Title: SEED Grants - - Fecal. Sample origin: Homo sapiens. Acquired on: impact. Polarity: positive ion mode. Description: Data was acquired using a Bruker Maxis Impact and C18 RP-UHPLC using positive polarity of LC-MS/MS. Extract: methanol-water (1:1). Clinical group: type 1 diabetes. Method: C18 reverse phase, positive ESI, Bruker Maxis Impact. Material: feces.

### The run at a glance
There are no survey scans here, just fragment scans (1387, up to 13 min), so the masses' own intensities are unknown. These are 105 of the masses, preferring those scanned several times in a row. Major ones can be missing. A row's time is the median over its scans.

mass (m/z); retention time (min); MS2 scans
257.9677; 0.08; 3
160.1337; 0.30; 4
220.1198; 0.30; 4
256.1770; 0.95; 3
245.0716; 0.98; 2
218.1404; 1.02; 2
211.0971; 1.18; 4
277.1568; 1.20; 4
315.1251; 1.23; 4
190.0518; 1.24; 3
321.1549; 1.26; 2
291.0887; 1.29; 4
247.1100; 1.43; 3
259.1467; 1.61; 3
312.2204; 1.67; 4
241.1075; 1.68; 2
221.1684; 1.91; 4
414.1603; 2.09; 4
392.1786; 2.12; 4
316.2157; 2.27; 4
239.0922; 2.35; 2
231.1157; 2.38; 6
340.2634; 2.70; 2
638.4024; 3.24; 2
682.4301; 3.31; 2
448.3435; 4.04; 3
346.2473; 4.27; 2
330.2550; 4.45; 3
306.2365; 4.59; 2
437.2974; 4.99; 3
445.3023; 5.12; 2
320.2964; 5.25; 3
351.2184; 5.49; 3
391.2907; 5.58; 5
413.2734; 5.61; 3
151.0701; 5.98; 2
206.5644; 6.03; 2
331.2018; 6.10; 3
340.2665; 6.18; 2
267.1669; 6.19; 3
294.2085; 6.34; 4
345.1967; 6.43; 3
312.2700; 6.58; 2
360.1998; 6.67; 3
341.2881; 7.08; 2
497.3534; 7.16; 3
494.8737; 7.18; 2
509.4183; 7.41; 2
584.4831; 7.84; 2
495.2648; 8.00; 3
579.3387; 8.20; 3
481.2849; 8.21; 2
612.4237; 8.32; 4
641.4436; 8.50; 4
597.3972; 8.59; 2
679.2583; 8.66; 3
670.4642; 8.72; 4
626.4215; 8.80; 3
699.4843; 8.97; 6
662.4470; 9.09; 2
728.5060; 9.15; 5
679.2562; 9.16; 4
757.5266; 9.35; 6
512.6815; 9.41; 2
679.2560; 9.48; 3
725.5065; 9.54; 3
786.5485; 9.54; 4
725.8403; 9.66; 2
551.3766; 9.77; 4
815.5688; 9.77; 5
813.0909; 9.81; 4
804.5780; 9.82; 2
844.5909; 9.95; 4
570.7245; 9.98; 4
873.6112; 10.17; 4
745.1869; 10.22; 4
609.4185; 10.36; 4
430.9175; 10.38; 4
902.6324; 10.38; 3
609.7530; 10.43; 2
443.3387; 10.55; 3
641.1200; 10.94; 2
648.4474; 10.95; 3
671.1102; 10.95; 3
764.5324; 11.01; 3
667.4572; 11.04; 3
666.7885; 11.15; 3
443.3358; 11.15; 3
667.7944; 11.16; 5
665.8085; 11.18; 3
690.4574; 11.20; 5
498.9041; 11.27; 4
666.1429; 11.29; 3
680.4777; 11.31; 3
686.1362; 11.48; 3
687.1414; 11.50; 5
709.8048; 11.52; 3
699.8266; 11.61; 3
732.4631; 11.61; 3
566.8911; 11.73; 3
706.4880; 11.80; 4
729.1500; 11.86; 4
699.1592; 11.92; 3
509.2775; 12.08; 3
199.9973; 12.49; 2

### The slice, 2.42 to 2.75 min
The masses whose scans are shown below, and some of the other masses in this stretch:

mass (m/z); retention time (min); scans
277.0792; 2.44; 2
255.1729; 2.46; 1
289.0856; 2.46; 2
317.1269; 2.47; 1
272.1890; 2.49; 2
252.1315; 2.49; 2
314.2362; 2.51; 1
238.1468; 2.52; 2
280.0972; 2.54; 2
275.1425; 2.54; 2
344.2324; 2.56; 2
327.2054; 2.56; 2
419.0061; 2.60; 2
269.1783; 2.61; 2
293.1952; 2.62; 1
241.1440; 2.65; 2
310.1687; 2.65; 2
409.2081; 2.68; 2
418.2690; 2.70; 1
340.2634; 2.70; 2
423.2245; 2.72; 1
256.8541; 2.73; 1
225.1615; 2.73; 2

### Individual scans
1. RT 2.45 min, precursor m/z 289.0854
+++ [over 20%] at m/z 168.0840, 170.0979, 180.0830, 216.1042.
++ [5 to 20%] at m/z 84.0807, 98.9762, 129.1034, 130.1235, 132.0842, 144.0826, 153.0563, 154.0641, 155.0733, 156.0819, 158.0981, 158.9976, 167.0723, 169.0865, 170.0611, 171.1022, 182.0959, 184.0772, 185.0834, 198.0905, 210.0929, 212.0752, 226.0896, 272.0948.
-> Reads as calcium adduct ion (CaC10H19NO6+). (p = 0.50)

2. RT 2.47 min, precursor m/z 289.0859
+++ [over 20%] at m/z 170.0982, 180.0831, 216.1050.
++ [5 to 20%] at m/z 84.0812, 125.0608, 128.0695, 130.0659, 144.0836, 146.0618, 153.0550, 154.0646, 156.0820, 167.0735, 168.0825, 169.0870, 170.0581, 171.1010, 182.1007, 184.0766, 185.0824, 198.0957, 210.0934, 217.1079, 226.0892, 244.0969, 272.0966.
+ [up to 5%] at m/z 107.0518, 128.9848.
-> Reads as calcium adduct ion (CaC10H19NO6+). (p = 0.50)

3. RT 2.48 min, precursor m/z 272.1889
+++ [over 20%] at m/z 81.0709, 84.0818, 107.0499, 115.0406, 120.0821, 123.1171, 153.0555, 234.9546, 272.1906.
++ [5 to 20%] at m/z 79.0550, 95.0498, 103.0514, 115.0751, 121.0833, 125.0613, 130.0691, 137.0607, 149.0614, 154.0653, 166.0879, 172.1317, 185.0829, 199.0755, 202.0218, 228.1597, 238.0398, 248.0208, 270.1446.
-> Tentative composition C14H26NO4+. A better scan would help confirm this. (p = 0.67).
Peaks:
- m/z 272.1906 precursor
- m/z 228.1597 C12H22NO3+ (C2H4O lost)
- m/z 185.0829 C9H13O4+ (C5H13N lost)
- m/z 149.0614 C9H9O2+
- m/z 137.0607 C8H9O2+
- m/z 125.0613 C7H9O2+
- m/z 123.1171 C9H15+
- m/z 120.0821 C8H10N+
- m/z 115.0751 C6H11O2+
- m/z 115.0406 C5H7O3+
- m/z 107.0499 C7H7O+
- m/z 95.0498 C6H7O+
- m/z 84.0818 C5H10N+
- m/z 81.0709 C6H9+
- m/z 79.0550 C6H7+
Structure candidates for C14H25NO4 [M+H]+, most likely first:
- CC1(C)CC(OC(=O)CCCC(=O)O)CC(C)(C)N1: 25%
- COC(=O)CCC(=O)OC1CC(C)(C)NC(C)(C)C1: 15%
- CC(CC(=O)OC1CC(C)(C)NC(C)(C)C1)C(=O)O: 3%
- other: 57%

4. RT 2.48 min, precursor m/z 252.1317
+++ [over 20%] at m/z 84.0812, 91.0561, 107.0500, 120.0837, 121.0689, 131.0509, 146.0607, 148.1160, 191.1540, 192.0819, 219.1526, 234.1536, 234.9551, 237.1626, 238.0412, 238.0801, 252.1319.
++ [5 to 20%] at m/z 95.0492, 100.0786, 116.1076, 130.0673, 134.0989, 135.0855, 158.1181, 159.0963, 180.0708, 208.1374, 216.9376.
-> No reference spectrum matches. Formula: undetermined. Small ions: 84.0812 C5H10N+.

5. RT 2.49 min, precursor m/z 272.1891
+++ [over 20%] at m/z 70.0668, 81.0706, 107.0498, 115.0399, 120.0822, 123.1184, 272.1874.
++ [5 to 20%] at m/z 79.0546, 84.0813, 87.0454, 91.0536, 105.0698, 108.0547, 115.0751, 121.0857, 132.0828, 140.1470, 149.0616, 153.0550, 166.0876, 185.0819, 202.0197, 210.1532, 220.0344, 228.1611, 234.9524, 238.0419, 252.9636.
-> Tentative composition C14H26NO4+. A better scan would help confirm this. (p = 0.75).
Peaks:
- m/z 272.1874 precursor
- m/z 228.1611 C12H22NO3+ (C2H4O lost)
- m/z 185.0819 C9H13O4+ (C5H13N lost)
- m/z 149.0616 C9H9O2+
- m/z 132.0828 C9H10N+
- m/z 123.1184 C9H15+
- m/z 120.0822 C8H10N+
- m/z 115.0751 C6H11O2+
- m/z 115.0399 C5H7O3+
- m/z 107.0498 C7H7O+
- m/z 105.0698 C8H9+
- m/z 91.0536 C7H7+
- m/z 87.0454 C4H7O2+
- m/z 84.0813 C5H10N+
- m/z 81.0706 C6H9+
- m/z 79.0546 C6H7+
- m/z 70.0668 C4H8N+
Structure candidates for C14H25NO4 [M+H]+, most likely first:
- CC1(C)CC(OC(=O)CCCC(=O)O)CC(C)(C)N1: 25%
- COC(=O)CCC(=O)OC1CC(C)(C)NC(C)(C)C1: 15%
- CC(CC(=O)OC1CC(C)(C)NC(C)(C)C1)C(=O)O: 3%
- other: 57%

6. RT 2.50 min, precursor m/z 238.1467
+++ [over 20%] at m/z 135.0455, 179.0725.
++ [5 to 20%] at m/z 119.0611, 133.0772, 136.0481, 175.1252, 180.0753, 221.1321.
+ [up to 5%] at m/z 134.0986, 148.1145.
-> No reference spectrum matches. Ranked ion formulas (unconfirmed): C13H20NO3+ 0.18. Precursor loses C3H9N to 179.0725.

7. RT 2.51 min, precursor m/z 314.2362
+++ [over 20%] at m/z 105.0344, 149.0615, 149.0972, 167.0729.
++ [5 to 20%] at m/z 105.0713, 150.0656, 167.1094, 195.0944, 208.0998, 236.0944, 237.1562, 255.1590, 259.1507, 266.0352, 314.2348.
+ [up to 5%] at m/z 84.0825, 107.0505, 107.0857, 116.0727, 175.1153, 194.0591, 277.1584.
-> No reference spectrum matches. Ranked ion formulas (unconfirmed): C17H32NO4+ 0.30.

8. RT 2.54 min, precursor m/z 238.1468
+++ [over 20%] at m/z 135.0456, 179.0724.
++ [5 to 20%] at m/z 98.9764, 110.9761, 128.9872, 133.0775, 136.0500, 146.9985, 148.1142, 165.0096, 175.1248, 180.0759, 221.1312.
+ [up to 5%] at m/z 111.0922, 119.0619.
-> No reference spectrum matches. Ranked ion formulas (unconfirmed): C13H20NO3+ 0.10. Precursor loses C3H9N to 179.0724.

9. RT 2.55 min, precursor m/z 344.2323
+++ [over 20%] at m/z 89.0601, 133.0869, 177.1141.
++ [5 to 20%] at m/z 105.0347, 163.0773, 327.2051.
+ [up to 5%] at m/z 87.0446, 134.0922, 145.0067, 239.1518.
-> [M+NH4]+ of C14H30O8; best candidate, uncertain: heptaethylene glycol, OCCOCCOCCOCCOCCOCCOCCO. A better scan would help confirm this. (p = 0.68).
Peaks:
- m/z 327.2051 C14H31O8+ (NH3 lost)
- m/z 239.1518 C10H23O6+
- m/z 177.1141 C8H17O4+
- m/z 163.0773 C10H11O2+
- m/z 133.0869 C6H13O3+
- m/z 105.0347 C7H5O+
- m/z 89.0601 C4H9O2+
- m/z 87.0446 C4H7O2+
Structure candidates for C14H30O8 [M+NH4]+, most likely first:
- heptaethylene glycol, OCCOCCOCCOCCOCCOCCOCCO: 68%
- other: 32%

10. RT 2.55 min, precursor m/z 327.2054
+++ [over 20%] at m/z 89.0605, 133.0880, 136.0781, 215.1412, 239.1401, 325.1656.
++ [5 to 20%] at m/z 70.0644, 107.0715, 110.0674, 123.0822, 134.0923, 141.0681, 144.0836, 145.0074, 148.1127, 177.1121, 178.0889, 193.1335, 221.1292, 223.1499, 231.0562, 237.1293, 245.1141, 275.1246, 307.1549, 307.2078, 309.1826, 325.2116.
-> Appears at about the same time as scan 9, and together they fit one molecule, C14H30O8, as [M+NH4]+ there and [M+H]+ here. Without that clue: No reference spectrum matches. Formula: undetermined. Small ions: 89.0605 C4H9O2+, 70.0644 C4H8N+.

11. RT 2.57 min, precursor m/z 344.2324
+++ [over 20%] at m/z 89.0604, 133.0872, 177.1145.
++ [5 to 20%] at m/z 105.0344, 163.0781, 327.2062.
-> [M+NH4]+ of C14H30O8; best candidate, uncertain: heptaethylene glycol, OCCOCCOCCOCCOCCOCCOCCO. A better scan would help confirm this. (p = 0.65).
Peaks:
- m/z 327.2062 C14H31O8+ (NH3 lost)
- m/z 177.1145 C8H17O4+
- m/z 163.0781 C10H11O2+
- m/z 133.0872 C6H13O3+
- m/z 105.0344 C7H5O+
- m/z 89.0604 C4H9O2+
Structure candidates for C14H30O8 [M+NH4]+, most likely first:
- heptaethylene glycol, OCCOCCOCCOCCOCCOCCOCCO: 65%
- other: 35%

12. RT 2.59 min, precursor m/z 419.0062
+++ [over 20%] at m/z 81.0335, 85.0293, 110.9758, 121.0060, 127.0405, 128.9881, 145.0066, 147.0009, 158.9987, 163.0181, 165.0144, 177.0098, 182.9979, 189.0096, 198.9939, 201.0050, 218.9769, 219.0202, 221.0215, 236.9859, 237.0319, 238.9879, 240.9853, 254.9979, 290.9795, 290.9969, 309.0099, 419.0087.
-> [M+Na]+ of C12H19Cl3O8; a weak lead is Sucralose, OCC1OC(OC2(CCl)OC(CCl)C(O)C2O)C(O)C(O)C1Cl or something close to it. A better scan would help confirm this. (p = 0.53).
Peaks:
- m/z 419.0087 precursor
- m/z 309.0099 C9H16Cl3O5+
- m/z 290.9969 C9H14Cl3O4+
- m/z 240.9853 C11H7Cl2O2+
- m/z 147.0009 C9H4Cl+
- m/z 128.9881 C3H7Cl2O+
- m/z 127.0405 C6H7O3+
- m/z 110.9758 C3H5Cl2+
- m/z 85.0293 C4H5O2+
Structure candidates for C12H19Cl3O8 [M+Na]+, most likely first:
- Sucralose, OCC1OC(OC2(CCl)OC(CCl)C(O)C2O)C(O)C(O)C1Cl: 17%
- OC1C(CCl)OC(OC2(CCl)OC(CCl)C(O)C2O)C(O)C1O: 10%
- OCC1OC(CCl)(OC2OC(CCl)C(Cl)C(O)C2O)C(O)C1O: 7%
- OCC1(OC2OC(CCl)C(Cl)C(O)C2O)OC(CCl)C(O)C1O: 6%
- CC1(OC2OC(CO)C(Cl)C(O)C2O)OC(C(Cl)Cl)C(O)C1O: 4%
- other: 56%

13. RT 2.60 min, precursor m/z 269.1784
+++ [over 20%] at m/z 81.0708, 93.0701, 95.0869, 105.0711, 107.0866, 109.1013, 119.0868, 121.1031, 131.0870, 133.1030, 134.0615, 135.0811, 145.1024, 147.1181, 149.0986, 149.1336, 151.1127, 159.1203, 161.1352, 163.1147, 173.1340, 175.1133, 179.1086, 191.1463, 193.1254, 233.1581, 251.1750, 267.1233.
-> Composition C15H25O4+; not identified further. (p = 1.00). Class: Prenol lipids.
Peaks:
- m/z 233.1581 C15H21O2+ (2 H2O lost)
- m/z 193.1254 C12H17O2+ (C3H8O2 lost)
- m/z 191.1463 C13H19O+ (C2H6O3 lost)
- m/z 179.1086 C11H15O2+ (C4H10O2 lost)
- m/z 175.1133 C12H15O+
- m/z 173.1340 C13H17+
- m/z 163.1147 C11H15O+
- m/z 161.1352 C12H17+
- m/z 151.1127 C10H15O+
- m/z 149.1336 C11H17+
- m/z 149.0986 C10H13O+
- m/z 147.1181 C11H15+
- m/z 145.1024 C11H13+
- m/z 135.0811 C9H11O+
- m/z 133.1030 C10H13+
- m/z 131.0870 C10H11+
- m/z 121.1031 C9H13+
- m/z 119.0868 C9H11+
- m/z 109.1013 C8H13+
- m/z 107.0866 C8H11+
- m/z 105.0711 C8H9+
- m/z 95.0869 C7H11+
- m/z 93.0701 C7H9+
- m/z 81.0708 C6H9+
Structure candidates for C15H24O4 [M+H]+, most likely first:
- Deoxydihydro-artemisinin, CC1CCC2C(C)C(O)OC3OC4(C)CCC1C32O4: 6%
- CC1CCC2C(C)COC3OC4(C)CCC1C32OO4: 4%
- other: 90%

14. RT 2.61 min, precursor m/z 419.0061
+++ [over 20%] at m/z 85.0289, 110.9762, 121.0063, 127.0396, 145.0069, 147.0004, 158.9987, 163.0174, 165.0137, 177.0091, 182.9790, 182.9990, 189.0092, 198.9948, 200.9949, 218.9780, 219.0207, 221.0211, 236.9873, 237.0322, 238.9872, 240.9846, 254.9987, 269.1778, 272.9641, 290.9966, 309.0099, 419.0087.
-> [M+Na]+ of C12H19Cl3O8; a weak lead is Sucralose, OCC1OC(OC2(CCl)OC(CCl)C(O)C2O)C(O)C(O)C1Cl or something close to it. A better scan would help confirm this. (p = 0.65).
Peaks:
- m/z 419.0087 precursor
- m/z 309.0099 C9H16Cl3O5+
- m/z 290.9966 C9H14Cl3O4+
- m/z 240.9846 C11H7Cl2O2+
- m/z 182.9790 C9H5Cl2+
- m/z 147.0004 C9H4Cl+
- m/z 127.0396 C6H7O3+
- m/z 110.9762 C3H5Cl2+
- m/z 85.0289 C4H5O2+
Structure candidates for C12H19Cl3O8 [M+Na]+, most likely first:
- Sucralose, OCC1OC(OC2(CCl)OC(CCl)C(O)C2O)C(O)C(O)C1Cl: 20%
- OC1C(CCl)OC(OC2(CCl)OC(CCl)C(O)C2O)C(O)C1O: 11%
- OCC1OC(CCl)(OC2OC(CCl)C(Cl)C(O)C2O)C(O)C1O: 8%
- OCC1(OC2OC(CCl)C(Cl)C(O)C2O)OC(CCl)C(O)C1O: 7%
- CC1(OC2OC(CO)C(Cl)C(O)C2O)OC(C(Cl)Cl)C(O)C1O: 5%
- other: 49%

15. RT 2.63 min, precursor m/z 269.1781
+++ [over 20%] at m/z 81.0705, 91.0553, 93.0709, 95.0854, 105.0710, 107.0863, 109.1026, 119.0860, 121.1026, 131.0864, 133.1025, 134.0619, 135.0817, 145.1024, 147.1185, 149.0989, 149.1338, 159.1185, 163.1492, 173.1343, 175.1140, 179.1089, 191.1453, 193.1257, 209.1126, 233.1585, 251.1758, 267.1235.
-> Composition C15H25O4+; not identified further. (p = 1.00). Class: Prenol lipids.
Peaks:
- m/z 193.1257 C12H17O2+ (C3H8O2 lost)
- m/z 191.1453 C13H19O+ (C2H6O3 lost)
- m/z 179.1089 C11H15O2+ (C4H10O2 lost)
- m/z 175.1140 C12H15O+
- m/z 173.1343 C13H17+
- m/z 163.1492 C12H19+
- m/z 159.1185 C12H15+
- m/z 149.1338 C11H17+
- m/z 149.0989 C10H13O+
- m/z 147.1185 C11H15+
- m/z 145.1024 C11H13+
- m/z 135.0817 C9H11O+
- m/z 133.1025 C10H13+
- m/z 131.0864 C10H11+
- m/z 121.1026 C9H13+
- m/z 119.0860 C9H11+
- m/z 109.1026 C8H13+
- m/z 107.0863 C8H11+
- m/z 105.0710 C8H9+
- m/z 95.0854 C7H11+
- m/z 93.0709 C7H9+
- m/z 91.0553 C7H7+
- m/z 81.0705 C6H9+
Structure candidates for C15H24O4 [M+H]+, most likely first:
- Deoxydihydro-artemisinin, CC1CCC2C(C)C(O)OC3OC4(C)CCC1C32O4: 6%
- CC1CCC2C(C)COC3OC4(C)CCC1C32OO4: 4%
- other: 90%

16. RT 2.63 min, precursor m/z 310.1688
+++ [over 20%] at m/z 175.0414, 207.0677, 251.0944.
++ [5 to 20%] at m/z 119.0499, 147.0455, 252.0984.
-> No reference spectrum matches. Ranked ion formulas (unconfirmed): C16H25ClN3O+ 0.11. Precursor loses C3H9N to 251.0944.

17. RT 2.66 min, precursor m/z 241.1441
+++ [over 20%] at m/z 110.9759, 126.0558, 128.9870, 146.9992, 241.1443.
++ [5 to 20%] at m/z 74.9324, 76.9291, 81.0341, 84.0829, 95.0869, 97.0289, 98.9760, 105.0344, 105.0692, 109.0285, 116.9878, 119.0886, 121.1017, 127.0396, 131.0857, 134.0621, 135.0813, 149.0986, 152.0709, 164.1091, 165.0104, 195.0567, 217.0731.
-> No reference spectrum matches. Formula: undetermined. Precursor loses C6H10O4 to 95.0869. Small ions: 95.0869 C7H11+, 84.0829 C5H10N+.

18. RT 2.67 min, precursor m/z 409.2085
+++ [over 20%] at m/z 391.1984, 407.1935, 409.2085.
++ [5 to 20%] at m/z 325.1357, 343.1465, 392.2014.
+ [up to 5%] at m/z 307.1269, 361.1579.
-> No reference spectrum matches. Ranked ion formulas (unconfirmed): C23H26FN4O2+ 0.43; C19H29N4O6+ 0.22. Precursor loses H2O to 391.1984.

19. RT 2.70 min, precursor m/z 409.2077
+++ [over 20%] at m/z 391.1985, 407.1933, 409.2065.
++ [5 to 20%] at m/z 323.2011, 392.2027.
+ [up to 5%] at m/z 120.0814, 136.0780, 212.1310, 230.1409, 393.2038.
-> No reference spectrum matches. Ranked ion formulas (unconfirmed): C19H29N4O6+ 0.28; C17H30N4NaO6+ 0.13. Precursor loses H2O to 391.1985.

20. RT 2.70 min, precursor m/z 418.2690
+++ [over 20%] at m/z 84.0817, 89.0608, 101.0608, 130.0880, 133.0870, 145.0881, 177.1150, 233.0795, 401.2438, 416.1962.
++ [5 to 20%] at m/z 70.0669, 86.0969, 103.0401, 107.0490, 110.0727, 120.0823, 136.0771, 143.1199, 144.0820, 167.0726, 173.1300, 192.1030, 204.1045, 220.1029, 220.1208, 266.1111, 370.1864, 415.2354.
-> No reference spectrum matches. Formula: undetermined. Precursor loses NH3 to 401.2438. Small ions: 89.0608 C4H9O2+, 86.0969 C5H12N+, 84.0817 C5H10N+, 70.0669 C4H8N+.

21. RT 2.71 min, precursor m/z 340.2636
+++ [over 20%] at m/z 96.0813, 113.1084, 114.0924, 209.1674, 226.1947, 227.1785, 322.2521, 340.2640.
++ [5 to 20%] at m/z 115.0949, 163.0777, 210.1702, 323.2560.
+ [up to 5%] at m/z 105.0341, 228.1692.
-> Likely O=C1CCCCCNC(=O)CCCCCNC(=O)CCCCCN1 (C18H33N3O3, [M+H]+). (p = 0.73). Class: Lactams.
Peaks:
- m/z 340.2640 precursor
- m/z 322.2521 C18H32N3O2+ (H2O lost)
- m/z 226.1947 C12H24N3O+
- m/z 209.1674 C12H21N2O+
- m/z 163.0777 C10H11O2+
- m/z 114.0924 C6H12NO+
- m/z 113.1084 C6H13N2+
- m/z 105.0341 C7H5O+
- m/z 96.0813 C6H10N+
Structure candidates for C18H33N3O3 [M+H]+, most likely first:
- O=C1CCCCCNC(=O)CCCCCNC(=O)CCCCCN1: 73%
- other: 27%

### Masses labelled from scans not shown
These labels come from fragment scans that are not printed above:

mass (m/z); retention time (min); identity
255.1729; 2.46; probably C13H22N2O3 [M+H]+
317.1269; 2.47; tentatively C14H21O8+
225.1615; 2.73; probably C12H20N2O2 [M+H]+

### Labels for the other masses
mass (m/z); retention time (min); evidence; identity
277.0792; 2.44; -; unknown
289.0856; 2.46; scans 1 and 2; probably a calcium adduct ion
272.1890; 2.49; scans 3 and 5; tentatively C14H26NO4+
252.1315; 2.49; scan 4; unknown
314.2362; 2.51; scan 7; unknown
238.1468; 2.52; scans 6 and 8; unknown
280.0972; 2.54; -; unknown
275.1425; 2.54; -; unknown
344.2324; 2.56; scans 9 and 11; tentatively heptaethylene glycol, C14H30O8 [M+NH4]+, usually a lab contaminant
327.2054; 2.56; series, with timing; probably [M+H]+ of the molecule that gives 344.2324 (tentatively heptaethylene glycol), usually a lab contaminant
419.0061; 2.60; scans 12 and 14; tentatively Sucralose or an isomer, C12H19Cl3O8 [M+Na]+
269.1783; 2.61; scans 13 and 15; C15H25O4+
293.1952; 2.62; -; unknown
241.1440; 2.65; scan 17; unknown
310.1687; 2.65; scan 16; unknown
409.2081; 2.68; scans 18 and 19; unknown
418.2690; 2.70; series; likely an ethoxylated polymer, in a series 44.026 Da apart in neutral mass
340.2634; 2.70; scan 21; likely O=C1CCCCCNC(=O)CCCCCNC(=O)CCCCCN1, C18H33N3O3 [M+H]+, usually a lab contaminant
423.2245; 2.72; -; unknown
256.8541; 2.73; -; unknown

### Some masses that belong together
- At 2.56 min, 2 masses probably come from one molecule, tentatively heptaethylene glycol (C14H30O8), usually a lab contaminant: 344.2324 [M+NH4]+ and 327.2054 [M+H]+.